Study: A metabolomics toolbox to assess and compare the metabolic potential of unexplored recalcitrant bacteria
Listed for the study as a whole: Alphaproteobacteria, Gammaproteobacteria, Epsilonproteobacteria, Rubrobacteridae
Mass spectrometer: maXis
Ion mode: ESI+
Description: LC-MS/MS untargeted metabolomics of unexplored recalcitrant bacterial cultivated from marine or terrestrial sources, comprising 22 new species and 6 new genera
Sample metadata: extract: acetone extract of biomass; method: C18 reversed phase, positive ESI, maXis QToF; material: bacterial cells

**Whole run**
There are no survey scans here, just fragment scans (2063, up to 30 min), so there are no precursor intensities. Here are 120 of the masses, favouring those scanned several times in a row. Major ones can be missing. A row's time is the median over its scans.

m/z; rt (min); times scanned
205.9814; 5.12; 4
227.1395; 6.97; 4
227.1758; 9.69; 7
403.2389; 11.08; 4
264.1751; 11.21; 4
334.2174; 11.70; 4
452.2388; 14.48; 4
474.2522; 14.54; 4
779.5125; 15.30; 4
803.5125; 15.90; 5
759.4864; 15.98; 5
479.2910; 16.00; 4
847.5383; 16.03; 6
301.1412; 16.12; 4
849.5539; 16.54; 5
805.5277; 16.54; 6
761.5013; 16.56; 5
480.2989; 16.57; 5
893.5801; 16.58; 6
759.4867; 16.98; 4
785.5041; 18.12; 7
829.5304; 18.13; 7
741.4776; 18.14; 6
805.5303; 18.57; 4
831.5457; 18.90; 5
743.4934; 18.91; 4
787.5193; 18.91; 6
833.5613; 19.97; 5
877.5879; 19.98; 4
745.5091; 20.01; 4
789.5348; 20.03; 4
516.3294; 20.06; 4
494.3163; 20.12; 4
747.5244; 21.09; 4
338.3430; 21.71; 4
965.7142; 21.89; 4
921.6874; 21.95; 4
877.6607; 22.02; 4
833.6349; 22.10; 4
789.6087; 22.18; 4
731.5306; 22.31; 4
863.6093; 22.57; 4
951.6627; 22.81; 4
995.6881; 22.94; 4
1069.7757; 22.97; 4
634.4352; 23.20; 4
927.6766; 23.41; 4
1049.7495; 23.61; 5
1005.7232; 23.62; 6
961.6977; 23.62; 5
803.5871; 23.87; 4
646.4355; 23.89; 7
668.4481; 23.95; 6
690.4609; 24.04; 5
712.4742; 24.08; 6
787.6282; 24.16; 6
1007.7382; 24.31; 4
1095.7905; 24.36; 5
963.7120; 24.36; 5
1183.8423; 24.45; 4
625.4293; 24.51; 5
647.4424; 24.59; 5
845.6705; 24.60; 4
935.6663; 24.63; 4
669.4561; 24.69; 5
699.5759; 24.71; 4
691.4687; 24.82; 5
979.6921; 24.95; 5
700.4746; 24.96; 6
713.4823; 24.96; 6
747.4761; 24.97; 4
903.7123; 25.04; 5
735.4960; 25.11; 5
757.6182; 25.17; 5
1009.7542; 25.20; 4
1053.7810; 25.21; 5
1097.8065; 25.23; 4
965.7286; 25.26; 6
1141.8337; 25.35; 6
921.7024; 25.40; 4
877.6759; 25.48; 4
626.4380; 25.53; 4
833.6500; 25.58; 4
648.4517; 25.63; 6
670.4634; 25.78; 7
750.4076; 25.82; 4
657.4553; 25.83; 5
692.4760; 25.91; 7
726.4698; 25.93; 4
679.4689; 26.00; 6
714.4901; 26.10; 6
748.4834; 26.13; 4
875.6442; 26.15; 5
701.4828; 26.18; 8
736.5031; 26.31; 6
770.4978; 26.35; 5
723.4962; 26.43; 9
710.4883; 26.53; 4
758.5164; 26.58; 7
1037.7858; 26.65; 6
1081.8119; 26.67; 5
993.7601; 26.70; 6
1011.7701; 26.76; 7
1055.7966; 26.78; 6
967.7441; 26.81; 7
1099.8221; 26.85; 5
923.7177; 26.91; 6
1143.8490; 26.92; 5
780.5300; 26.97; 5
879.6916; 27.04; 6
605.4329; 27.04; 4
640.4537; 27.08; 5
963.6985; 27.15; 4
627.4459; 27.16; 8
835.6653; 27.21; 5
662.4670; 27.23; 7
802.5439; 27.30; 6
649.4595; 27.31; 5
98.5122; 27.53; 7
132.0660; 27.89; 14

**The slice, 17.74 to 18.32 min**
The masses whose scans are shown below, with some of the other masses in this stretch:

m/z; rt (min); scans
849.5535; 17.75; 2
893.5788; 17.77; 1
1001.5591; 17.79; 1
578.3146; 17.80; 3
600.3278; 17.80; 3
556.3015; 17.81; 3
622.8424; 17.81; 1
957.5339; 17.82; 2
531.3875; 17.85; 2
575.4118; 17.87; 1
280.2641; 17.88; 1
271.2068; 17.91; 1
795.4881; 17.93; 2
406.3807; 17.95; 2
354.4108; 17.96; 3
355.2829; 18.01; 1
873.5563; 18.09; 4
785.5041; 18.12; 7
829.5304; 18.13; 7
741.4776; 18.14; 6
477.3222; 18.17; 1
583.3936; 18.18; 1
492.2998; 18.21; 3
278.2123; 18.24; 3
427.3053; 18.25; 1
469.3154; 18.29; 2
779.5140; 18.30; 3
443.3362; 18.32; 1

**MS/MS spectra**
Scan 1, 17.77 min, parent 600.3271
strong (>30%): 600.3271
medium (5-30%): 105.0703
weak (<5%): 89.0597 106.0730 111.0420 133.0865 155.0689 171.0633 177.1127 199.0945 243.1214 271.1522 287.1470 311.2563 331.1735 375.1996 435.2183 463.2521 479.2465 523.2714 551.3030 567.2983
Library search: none. No formula scored well. By mass alone: 133.0865 C6H13O3+, 105.0703 C8H9+, 89.0597 C4H9O2+.

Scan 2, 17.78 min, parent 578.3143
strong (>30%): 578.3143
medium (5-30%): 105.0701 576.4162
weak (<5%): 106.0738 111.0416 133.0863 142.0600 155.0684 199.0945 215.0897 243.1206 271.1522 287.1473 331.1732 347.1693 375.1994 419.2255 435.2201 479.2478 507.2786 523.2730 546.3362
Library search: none. No formula scored well. By mass alone: 133.0863 C6H13O3+, 105.0701 C8H9+.

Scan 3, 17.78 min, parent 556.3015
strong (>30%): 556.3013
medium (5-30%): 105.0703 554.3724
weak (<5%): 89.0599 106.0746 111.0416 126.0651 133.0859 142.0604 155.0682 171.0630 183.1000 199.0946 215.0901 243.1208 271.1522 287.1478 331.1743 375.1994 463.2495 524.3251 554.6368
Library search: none. No formula scored well. By mass alone: 105.0703 C8H9+, 89.0599 C4H9O2+.

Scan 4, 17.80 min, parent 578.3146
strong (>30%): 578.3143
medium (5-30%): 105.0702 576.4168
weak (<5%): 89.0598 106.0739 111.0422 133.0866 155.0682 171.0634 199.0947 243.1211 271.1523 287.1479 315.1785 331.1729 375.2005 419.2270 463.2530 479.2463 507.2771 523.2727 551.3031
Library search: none. No formula scored well. By mass alone: 133.0866 C6H13O3+, 105.0702 C8H9+, 89.0598 C4H9O2+.

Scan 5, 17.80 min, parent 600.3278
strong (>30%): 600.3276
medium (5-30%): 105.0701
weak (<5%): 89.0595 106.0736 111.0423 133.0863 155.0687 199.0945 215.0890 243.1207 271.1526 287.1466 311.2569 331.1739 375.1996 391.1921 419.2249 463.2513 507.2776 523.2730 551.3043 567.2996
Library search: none. No formula scored well. By mass alone: 133.0863 C6H13O3+, 105.0701 C8H9+, 89.0595 C4H9O2+.

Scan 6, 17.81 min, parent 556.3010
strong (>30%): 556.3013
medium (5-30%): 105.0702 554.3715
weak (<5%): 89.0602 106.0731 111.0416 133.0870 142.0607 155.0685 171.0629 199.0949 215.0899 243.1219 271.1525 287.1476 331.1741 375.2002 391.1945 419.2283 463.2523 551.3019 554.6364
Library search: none. No formula scored well. By mass alone: 133.0870 C6H13O3+, 105.0702 C8H9+, 89.0602 C4H9O2+.

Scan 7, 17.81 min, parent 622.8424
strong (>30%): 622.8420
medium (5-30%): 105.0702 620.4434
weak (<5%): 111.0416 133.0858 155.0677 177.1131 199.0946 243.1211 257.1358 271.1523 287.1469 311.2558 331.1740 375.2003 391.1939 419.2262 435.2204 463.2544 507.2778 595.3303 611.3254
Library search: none. No formula scored well. By mass alone: 105.0702 C8H9+.

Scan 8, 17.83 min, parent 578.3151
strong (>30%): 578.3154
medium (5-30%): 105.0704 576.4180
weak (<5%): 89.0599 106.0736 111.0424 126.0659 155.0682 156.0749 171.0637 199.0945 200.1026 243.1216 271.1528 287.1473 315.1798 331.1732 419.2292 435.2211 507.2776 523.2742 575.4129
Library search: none. No formula scored well. By mass alone: 126.0659 C5H8N3O+, 105.0704 C8H9+, 89.0599 C4H9O2+.

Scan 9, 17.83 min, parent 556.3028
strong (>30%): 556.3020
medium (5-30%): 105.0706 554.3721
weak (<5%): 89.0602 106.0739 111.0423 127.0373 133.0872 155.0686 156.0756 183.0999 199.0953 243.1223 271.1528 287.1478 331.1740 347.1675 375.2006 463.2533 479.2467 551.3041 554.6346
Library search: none. No formula scored well. By mass alone: 105.0706 C8H9+, 89.0602 C4H9O2+.

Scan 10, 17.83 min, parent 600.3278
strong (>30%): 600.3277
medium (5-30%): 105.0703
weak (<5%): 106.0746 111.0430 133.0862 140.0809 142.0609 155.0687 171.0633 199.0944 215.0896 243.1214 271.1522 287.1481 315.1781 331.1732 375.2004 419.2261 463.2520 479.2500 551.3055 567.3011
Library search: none. No formula scored well. By mass alone: 142.0609 C5H8N3O2+, 105.0703 C8H9+.

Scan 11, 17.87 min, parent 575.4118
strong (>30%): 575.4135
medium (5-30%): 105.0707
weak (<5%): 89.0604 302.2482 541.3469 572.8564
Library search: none. No formula scored well. By mass alone: 105.0707 C8H9+, 89.0604 C4H9O2+.

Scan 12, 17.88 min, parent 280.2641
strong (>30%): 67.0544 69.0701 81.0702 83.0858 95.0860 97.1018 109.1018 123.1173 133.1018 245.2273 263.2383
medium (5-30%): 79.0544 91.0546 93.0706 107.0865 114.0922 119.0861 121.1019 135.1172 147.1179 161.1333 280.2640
Tentatively the lipid FA 18:2 amide (C18H33NO, [M+H]+).
Peak formulas, by exact mass: 67.0544: C5H7+; 69.0701: C5H9+; 79.0544: C6H7+; 81.0702: C6H9+; 83.0858: C6H11+; 91.0546: C7H7+; 93.0706: C7H9+; 95.0860: C7H11+; 97.1018: C7H13+; 107.0865: C8H11+; 109.1018: C8H13+; 114.0922: C6H12NO+; 119.0861: C9H11+; 121.1019: C9H13+; 123.1173: C9H15+; 133.1018: C10H13+; 135.1172: C10H15+; 147.1179: C11H15+; 245.2273: C18H29+ (loss of H2O + NH3); 263.2383: C18H31O+ (loss of NH3); 280.2640: C18H34NO+ (precursor)

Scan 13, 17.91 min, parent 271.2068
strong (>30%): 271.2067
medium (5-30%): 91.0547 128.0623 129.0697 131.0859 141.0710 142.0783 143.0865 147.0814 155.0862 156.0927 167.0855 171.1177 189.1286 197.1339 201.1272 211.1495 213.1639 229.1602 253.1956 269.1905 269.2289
Ion formula probably C19H27O+. The call may need more than this one scan.
Peak formulas, by exact mass: 91.0547: C7H7+; 128.0623: C10H8+•; 129.0697: C10H9+; 131.0859: C10H11+; 141.0710: C11H9+; 142.0783: C11H10+•; 143.0865: C11H11+; 147.0814: C10H11O+; 155.0862: C12H11+; 171.1177: C13H15+; 189.1286: C13H17O+ (loss of C6H10); 197.1339: C15H17+ (loss of C4H10O); 201.1272: C14H17O+ (loss of C5H10); 211.1495: C16H19+ (loss of C3H8O); 213.1639: C16H21+ (loss of C3H6O); 229.1602: C16H21O+ (loss of C3H6); 253.1956: C19H25+ (loss of H2O); 271.2067: C19H27O+ (precursor)

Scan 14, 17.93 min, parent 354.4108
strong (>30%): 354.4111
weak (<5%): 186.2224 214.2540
Composition C24H52N+; not identified further. Class: Organonitrogen compounds.
Peak formulas, by exact mass: 186.2224: C12H28N+; 214.2540: C14H32N+; 354.4111: C24H52N+ (precursor)

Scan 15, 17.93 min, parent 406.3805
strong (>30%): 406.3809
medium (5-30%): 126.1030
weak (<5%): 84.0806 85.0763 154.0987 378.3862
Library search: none. Formula candidates: C25H48N3O+ 0.84. If right, neutral C25H47N3O, [M+H]+. Under C25H48N3O+: fragments: 378.3862 C24H48N3+, 154.0987 C7H12N3O+, 126.1030 C6H12N3+, 85.0763 C4H9N2+, 84.0806 C5H10N+. Precursor loses CO to 378.3862.

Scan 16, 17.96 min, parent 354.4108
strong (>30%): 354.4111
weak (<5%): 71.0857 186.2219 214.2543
Composition C24H52N+; not identified further. Class: Organonitrogen compounds.
Peak formulas, by exact mass: 71.0857: C5H11+; 186.2219: C12H28N+; 214.2543: C14H32N+; 354.4111: C24H52N+ (precursor)

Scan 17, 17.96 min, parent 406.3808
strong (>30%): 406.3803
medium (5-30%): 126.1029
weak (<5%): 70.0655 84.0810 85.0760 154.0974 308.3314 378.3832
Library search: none. Formula candidates: C25H48N3O+ 0.79. If right, neutral C25H47N3O, [M+H]+. Under C25H48N3O+: fragment formulas: 308.3314 C21H42N+, 154.0974 C7H12N3O+, 126.1029 C6H12N3+, 85.0760 C4H9N2+, 84.0810 C5H10N+, 70.0655 C4H8N+.

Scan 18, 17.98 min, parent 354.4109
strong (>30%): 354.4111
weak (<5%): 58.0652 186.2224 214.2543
Composition C24H52N+; not identified further. Class: Organonitrogen compounds.
Peak formulas, by exact mass: 58.0652: C3H8N+; 186.2224: C12H28N+; 214.2543: C14H32N+; 354.4111: C24H52N+ (precursor)

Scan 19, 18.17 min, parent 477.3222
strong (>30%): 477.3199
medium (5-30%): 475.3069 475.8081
Ion formula probably C26H46NaO6+.

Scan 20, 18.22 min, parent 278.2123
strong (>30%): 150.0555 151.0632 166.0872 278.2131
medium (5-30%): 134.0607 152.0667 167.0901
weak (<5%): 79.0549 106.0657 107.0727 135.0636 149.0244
[M+H]+ of C17H27NO2. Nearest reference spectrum 2-Ethylhexyl 4-(dimethylamino)benzoate, CCCCC(CC)COC(=O)c1ccc(N(C)C)cc1; the fit is partial, so an isomer is as likely. Alternative with the same formula: Terbucarb (CNC(=O)Oc1c(C(C)(C)C)cc(C)cc1C(C)(C)C). Class: Benzenoids > Benzene and substituted derivatives.
Peak formulas, by exact mass: 106.0657: C7H8N+; 134.0607: C8H8NO+; 150.0555: C8H8NO2+; 151.0632: C8H9NO2+•; 166.0872: C9H12NO2+; 278.2131: C17H28NO2+ (precursor)

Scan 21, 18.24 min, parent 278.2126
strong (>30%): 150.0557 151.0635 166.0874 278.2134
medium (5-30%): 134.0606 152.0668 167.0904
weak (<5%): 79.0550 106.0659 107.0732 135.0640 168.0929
[M+H]+, C17H27NO2, CCCCC(CC)COC(=O)c1ccc(N(C)C)cc1, 2-Ethylhexyl 4-(dimethylamino)benzoate [level 2] Could also be Terbucarb (CNC(=O)Oc1c(C(C)(C)C)cc(C)cc1C(C)(C)C). Belongs to Benzenoids / Benzene and substituted derivatives.
Peak formulas, by exact mass: 106.0659: C7H8N+; 134.0606: C8H8NO+; 150.0557: C8H8NO2+; 151.0635: C8H9NO2+•; 166.0874: C9H12NO2+; 278.2134: C17H28NO2+ (precursor)

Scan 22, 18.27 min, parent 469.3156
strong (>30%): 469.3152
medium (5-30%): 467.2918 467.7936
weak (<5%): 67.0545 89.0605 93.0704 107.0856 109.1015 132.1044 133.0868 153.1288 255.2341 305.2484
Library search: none. No formula scored well. By mass alone: 133.0868 C6H13O3+, 89.0605 C4H9O2+.

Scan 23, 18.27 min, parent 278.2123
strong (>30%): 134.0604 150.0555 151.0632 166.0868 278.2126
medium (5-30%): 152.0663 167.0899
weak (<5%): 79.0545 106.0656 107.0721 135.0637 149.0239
[M+H]+ of 2-Ethylhexyl 4-(dimethylamino)benzoate (C17H27NO2); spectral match. CCCCC(CC)COC(=O)c1ccc(N(C)C)cc1 Could also be Terbucarb (CNC(=O)Oc1c(C(C)(C)C)cc(C)cc1C(C)(C)C). (Benzenoids / Benzene and substituted derivatives).
Peak formulas, by exact mass: 106.0656: C7H8N+; 134.0604: C8H8NO+; 150.0555: C8H8NO2+; 151.0632: C8H9NO2+•; 166.0868: C9H12NO2+; 278.2126: C17H28NO2+ (precursor)

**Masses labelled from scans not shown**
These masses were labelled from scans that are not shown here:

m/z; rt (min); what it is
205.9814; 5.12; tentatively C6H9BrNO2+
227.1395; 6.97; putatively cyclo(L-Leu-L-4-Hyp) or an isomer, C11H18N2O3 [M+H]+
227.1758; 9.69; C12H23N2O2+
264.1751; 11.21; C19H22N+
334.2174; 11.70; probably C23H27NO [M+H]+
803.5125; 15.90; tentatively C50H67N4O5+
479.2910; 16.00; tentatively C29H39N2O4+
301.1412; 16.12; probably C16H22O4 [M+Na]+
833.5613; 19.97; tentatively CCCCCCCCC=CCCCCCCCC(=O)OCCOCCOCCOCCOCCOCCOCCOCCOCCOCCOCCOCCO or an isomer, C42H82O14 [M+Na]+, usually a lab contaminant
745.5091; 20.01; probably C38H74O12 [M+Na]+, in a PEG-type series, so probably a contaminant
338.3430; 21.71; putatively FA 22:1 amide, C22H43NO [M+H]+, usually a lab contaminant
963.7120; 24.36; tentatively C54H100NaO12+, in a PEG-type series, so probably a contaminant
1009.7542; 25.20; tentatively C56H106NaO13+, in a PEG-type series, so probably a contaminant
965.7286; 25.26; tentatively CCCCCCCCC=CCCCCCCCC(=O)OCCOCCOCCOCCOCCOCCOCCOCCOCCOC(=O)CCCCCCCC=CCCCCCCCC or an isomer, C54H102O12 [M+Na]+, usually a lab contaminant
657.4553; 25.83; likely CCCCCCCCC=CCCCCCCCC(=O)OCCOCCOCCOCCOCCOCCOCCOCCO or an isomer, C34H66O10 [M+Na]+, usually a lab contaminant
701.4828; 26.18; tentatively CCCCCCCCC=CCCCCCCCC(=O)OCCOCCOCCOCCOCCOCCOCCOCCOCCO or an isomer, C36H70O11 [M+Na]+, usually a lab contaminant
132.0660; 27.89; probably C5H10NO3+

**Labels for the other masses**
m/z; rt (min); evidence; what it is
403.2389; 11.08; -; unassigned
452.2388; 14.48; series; likely an ethoxylated polymer, in a series with steps of C2H4O
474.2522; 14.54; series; likely an ethoxylated polymer, in a series with steps of C2H4O
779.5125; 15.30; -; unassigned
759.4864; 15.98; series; likely an ethoxylated polymer, in a series with steps of C2H4O
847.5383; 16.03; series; likely an ethoxylated polymer, in a series with steps of C2H4O
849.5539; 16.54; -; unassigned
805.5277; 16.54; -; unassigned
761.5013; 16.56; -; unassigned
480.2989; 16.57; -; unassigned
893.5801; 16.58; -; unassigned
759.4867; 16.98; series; likely an ethoxylated polymer, in a series with steps of C2H4O
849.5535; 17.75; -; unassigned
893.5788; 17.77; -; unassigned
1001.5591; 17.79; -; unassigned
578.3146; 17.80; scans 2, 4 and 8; unassigned
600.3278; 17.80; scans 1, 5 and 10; unassigned
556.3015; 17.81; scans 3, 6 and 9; unassigned
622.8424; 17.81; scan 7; unassigned
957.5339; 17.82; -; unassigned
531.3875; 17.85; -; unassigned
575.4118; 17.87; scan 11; unassigned
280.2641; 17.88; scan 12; tentatively FA 18:2 amide, C18H33NO [M+H]+
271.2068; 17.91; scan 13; tentatively C19H27O+
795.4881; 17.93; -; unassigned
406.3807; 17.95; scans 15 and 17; unassigned
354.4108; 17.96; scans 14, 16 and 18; C24H52N+
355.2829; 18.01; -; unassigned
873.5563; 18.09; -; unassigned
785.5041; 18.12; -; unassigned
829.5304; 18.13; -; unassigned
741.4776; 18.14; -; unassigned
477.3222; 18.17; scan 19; tentatively C26H46NaO6+
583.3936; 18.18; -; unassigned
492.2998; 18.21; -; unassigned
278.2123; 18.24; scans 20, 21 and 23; putatively 2-Ethylhexyl 4-(dimethylamino)benzoate or an isomer, C17H27NO2 [M+H]+
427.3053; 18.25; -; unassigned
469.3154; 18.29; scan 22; unassigned
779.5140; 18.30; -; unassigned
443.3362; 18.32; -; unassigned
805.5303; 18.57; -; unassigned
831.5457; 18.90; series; likely an ethoxylated polymer, in a series with steps of C2H4O
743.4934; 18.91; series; likely an ethoxylated polymer, in a series with steps of C2H4O
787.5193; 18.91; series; likely an ethoxylated polymer, in a series with steps of C2H4O
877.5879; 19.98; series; likely an ethoxylated polymer, in a series with steps of C2H4O
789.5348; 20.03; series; likely an ethoxylated polymer, in a series with steps of C2H4O
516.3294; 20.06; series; likely an ethoxylated polymer, in a series with steps of C2H4O
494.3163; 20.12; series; likely an ethoxylated polymer, in a series with steps of C2H4O
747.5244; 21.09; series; likely an ethoxylated polymer, in a series with steps of C2H4O
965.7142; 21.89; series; likely an ethoxylated polymer, in a series with steps of C2H4O
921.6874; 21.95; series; likely an ethoxylated polymer, in a series with steps of C2H4O
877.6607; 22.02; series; likely an ethoxylated polymer, in a series with steps of C2H4O
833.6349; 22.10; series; likely an ethoxylated polymer, in a series with steps of C2H4O
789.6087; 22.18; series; likely an ethoxylated polymer, in a series with steps of C2H4O
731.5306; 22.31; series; likely an ethoxylated polymer, in a series with steps of C2H4O
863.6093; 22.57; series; likely an ethoxylated polymer, in a series with steps of C2H4O
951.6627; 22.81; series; likely an ethoxylated polymer, in a series with steps of C2H4O
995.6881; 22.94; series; likely an ethoxylated polymer, in a series with steps of C2H4O
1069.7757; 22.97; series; likely an ethoxylated polymer, in a series with steps of C2H4O
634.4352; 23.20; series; likely an ethoxylated polymer, in a series with steps of C2H4O
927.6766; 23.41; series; likely an ethoxylated polymer, in a series with steps of C2H4O
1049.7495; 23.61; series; likely an ethoxylated polymer, in a series with steps of C2H4O
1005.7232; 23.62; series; likely an ethoxylated polymer, in a series with steps of C2H4O
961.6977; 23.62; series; likely an ethoxylated polymer, in a series with steps of C2H4O
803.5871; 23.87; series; likely an ethoxylated polymer, in a series with steps of C2H4O
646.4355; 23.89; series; likely an ethoxylated polymer, in a series with steps of C2H4O
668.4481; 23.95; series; likely an ethoxylated polymer, in a series with steps of C2H4O
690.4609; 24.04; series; likely an ethoxylated polymer, in a series with steps of C2H4O
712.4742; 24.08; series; likely an ethoxylated polymer, in a series with steps of C2H4O
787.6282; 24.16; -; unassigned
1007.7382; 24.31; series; likely an ethoxylated polymer, in a series with steps of C2H4O
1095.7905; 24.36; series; likely an ethoxylated polymer, in a series with steps of C2H4O
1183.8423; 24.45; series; likely an ethoxylated polymer, in a series with steps of C2H4O
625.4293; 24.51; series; likely an ethoxylated polymer, in a series with steps of C2H4O
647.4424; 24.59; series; likely an ethoxylated polymer, in a series with steps of C2H4O
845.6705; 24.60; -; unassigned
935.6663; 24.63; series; likely an ethoxylated polymer, in a series with steps of C2H4O
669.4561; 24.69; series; likely an ethoxylated polymer, in a series with steps of C2H4O
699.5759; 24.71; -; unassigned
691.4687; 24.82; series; likely an ethoxylated polymer, in a series with steps of C2H4O
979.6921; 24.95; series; likely an ethoxylated polymer, in a series with steps of C2H4O
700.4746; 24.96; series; likely an ethoxylated polymer, in a series with steps of C2H4O
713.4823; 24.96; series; likely an ethoxylated polymer, in a series with steps of C2H4O
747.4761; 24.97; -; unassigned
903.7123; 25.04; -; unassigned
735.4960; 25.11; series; likely an ethoxylated polymer, in a series with steps of C2H4O
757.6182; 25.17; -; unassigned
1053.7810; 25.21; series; likely an ethoxylated polymer, in a series with steps of C2H4O
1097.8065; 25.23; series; likely an ethoxylated polymer, in a series with steps of C2H4O
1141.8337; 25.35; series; likely an ethoxylated polymer, in a series with steps of C2H4O
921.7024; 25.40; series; likely an ethoxylated polymer, in a series with steps of C2H4O
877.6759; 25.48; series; likely an ethoxylated polymer, in a series with steps of C2H4O
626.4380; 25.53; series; likely an ethoxylated polymer, in a series with steps of C2H4O
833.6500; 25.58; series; likely an ethoxylated polymer, in a series with steps of C2H4O
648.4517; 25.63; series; likely an ethoxylated polymer, in a series with steps of C2H4O
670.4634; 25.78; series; likely an ethoxylated polymer, in a series with steps of C2H4O
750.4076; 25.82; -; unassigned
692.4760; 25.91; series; likely an ethoxylated polymer, in a series with steps of C2H4O
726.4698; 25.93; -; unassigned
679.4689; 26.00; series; likely an ethoxylated polymer, in a series with steps of C2H4O
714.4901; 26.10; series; likely an ethoxylated polymer, in a series with steps of C2H4O
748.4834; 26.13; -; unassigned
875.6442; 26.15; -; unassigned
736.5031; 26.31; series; likely an ethoxylated polymer, in a series with steps of C2H4O
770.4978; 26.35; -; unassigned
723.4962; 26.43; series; likely an ethoxylated polymer, in a series with steps of C2H4O
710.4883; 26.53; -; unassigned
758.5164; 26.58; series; likely an ethoxylated polymer, in a series with steps of C2H4O
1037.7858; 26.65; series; likely an ethoxylated polymer, in a series with steps of C2H4O
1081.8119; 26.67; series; likely an ethoxylated polymer, in a series with steps of C2H4O
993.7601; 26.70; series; likely an ethoxylated polymer, in a series with steps of C2H4O
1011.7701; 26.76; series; likely an ethoxylated polymer, in a series with steps of C2H4O
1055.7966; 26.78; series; likely an ethoxylated polymer, in a series with steps of C2H4O
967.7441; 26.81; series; likely an ethoxylated polymer, in a series with steps of C2H4O
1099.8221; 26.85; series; likely an ethoxylated polymer, in a series with steps of C2H4O
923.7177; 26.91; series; likely an ethoxylated polymer, in a series with steps of C2H4O
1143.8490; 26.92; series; likely an ethoxylated polymer, in a series with steps of C2H4O
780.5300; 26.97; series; likely an ethoxylated polymer, in a series with steps of C2H4O
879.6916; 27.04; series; likely an ethoxylated polymer, in a series with steps of C2H4O
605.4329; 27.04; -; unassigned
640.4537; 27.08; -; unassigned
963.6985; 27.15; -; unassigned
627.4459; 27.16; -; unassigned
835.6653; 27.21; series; likely an ethoxylated polymer, in a series with steps of C2H4O
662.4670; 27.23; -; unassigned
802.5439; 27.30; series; likely an ethoxylated polymer, in a series with steps of C2H4O
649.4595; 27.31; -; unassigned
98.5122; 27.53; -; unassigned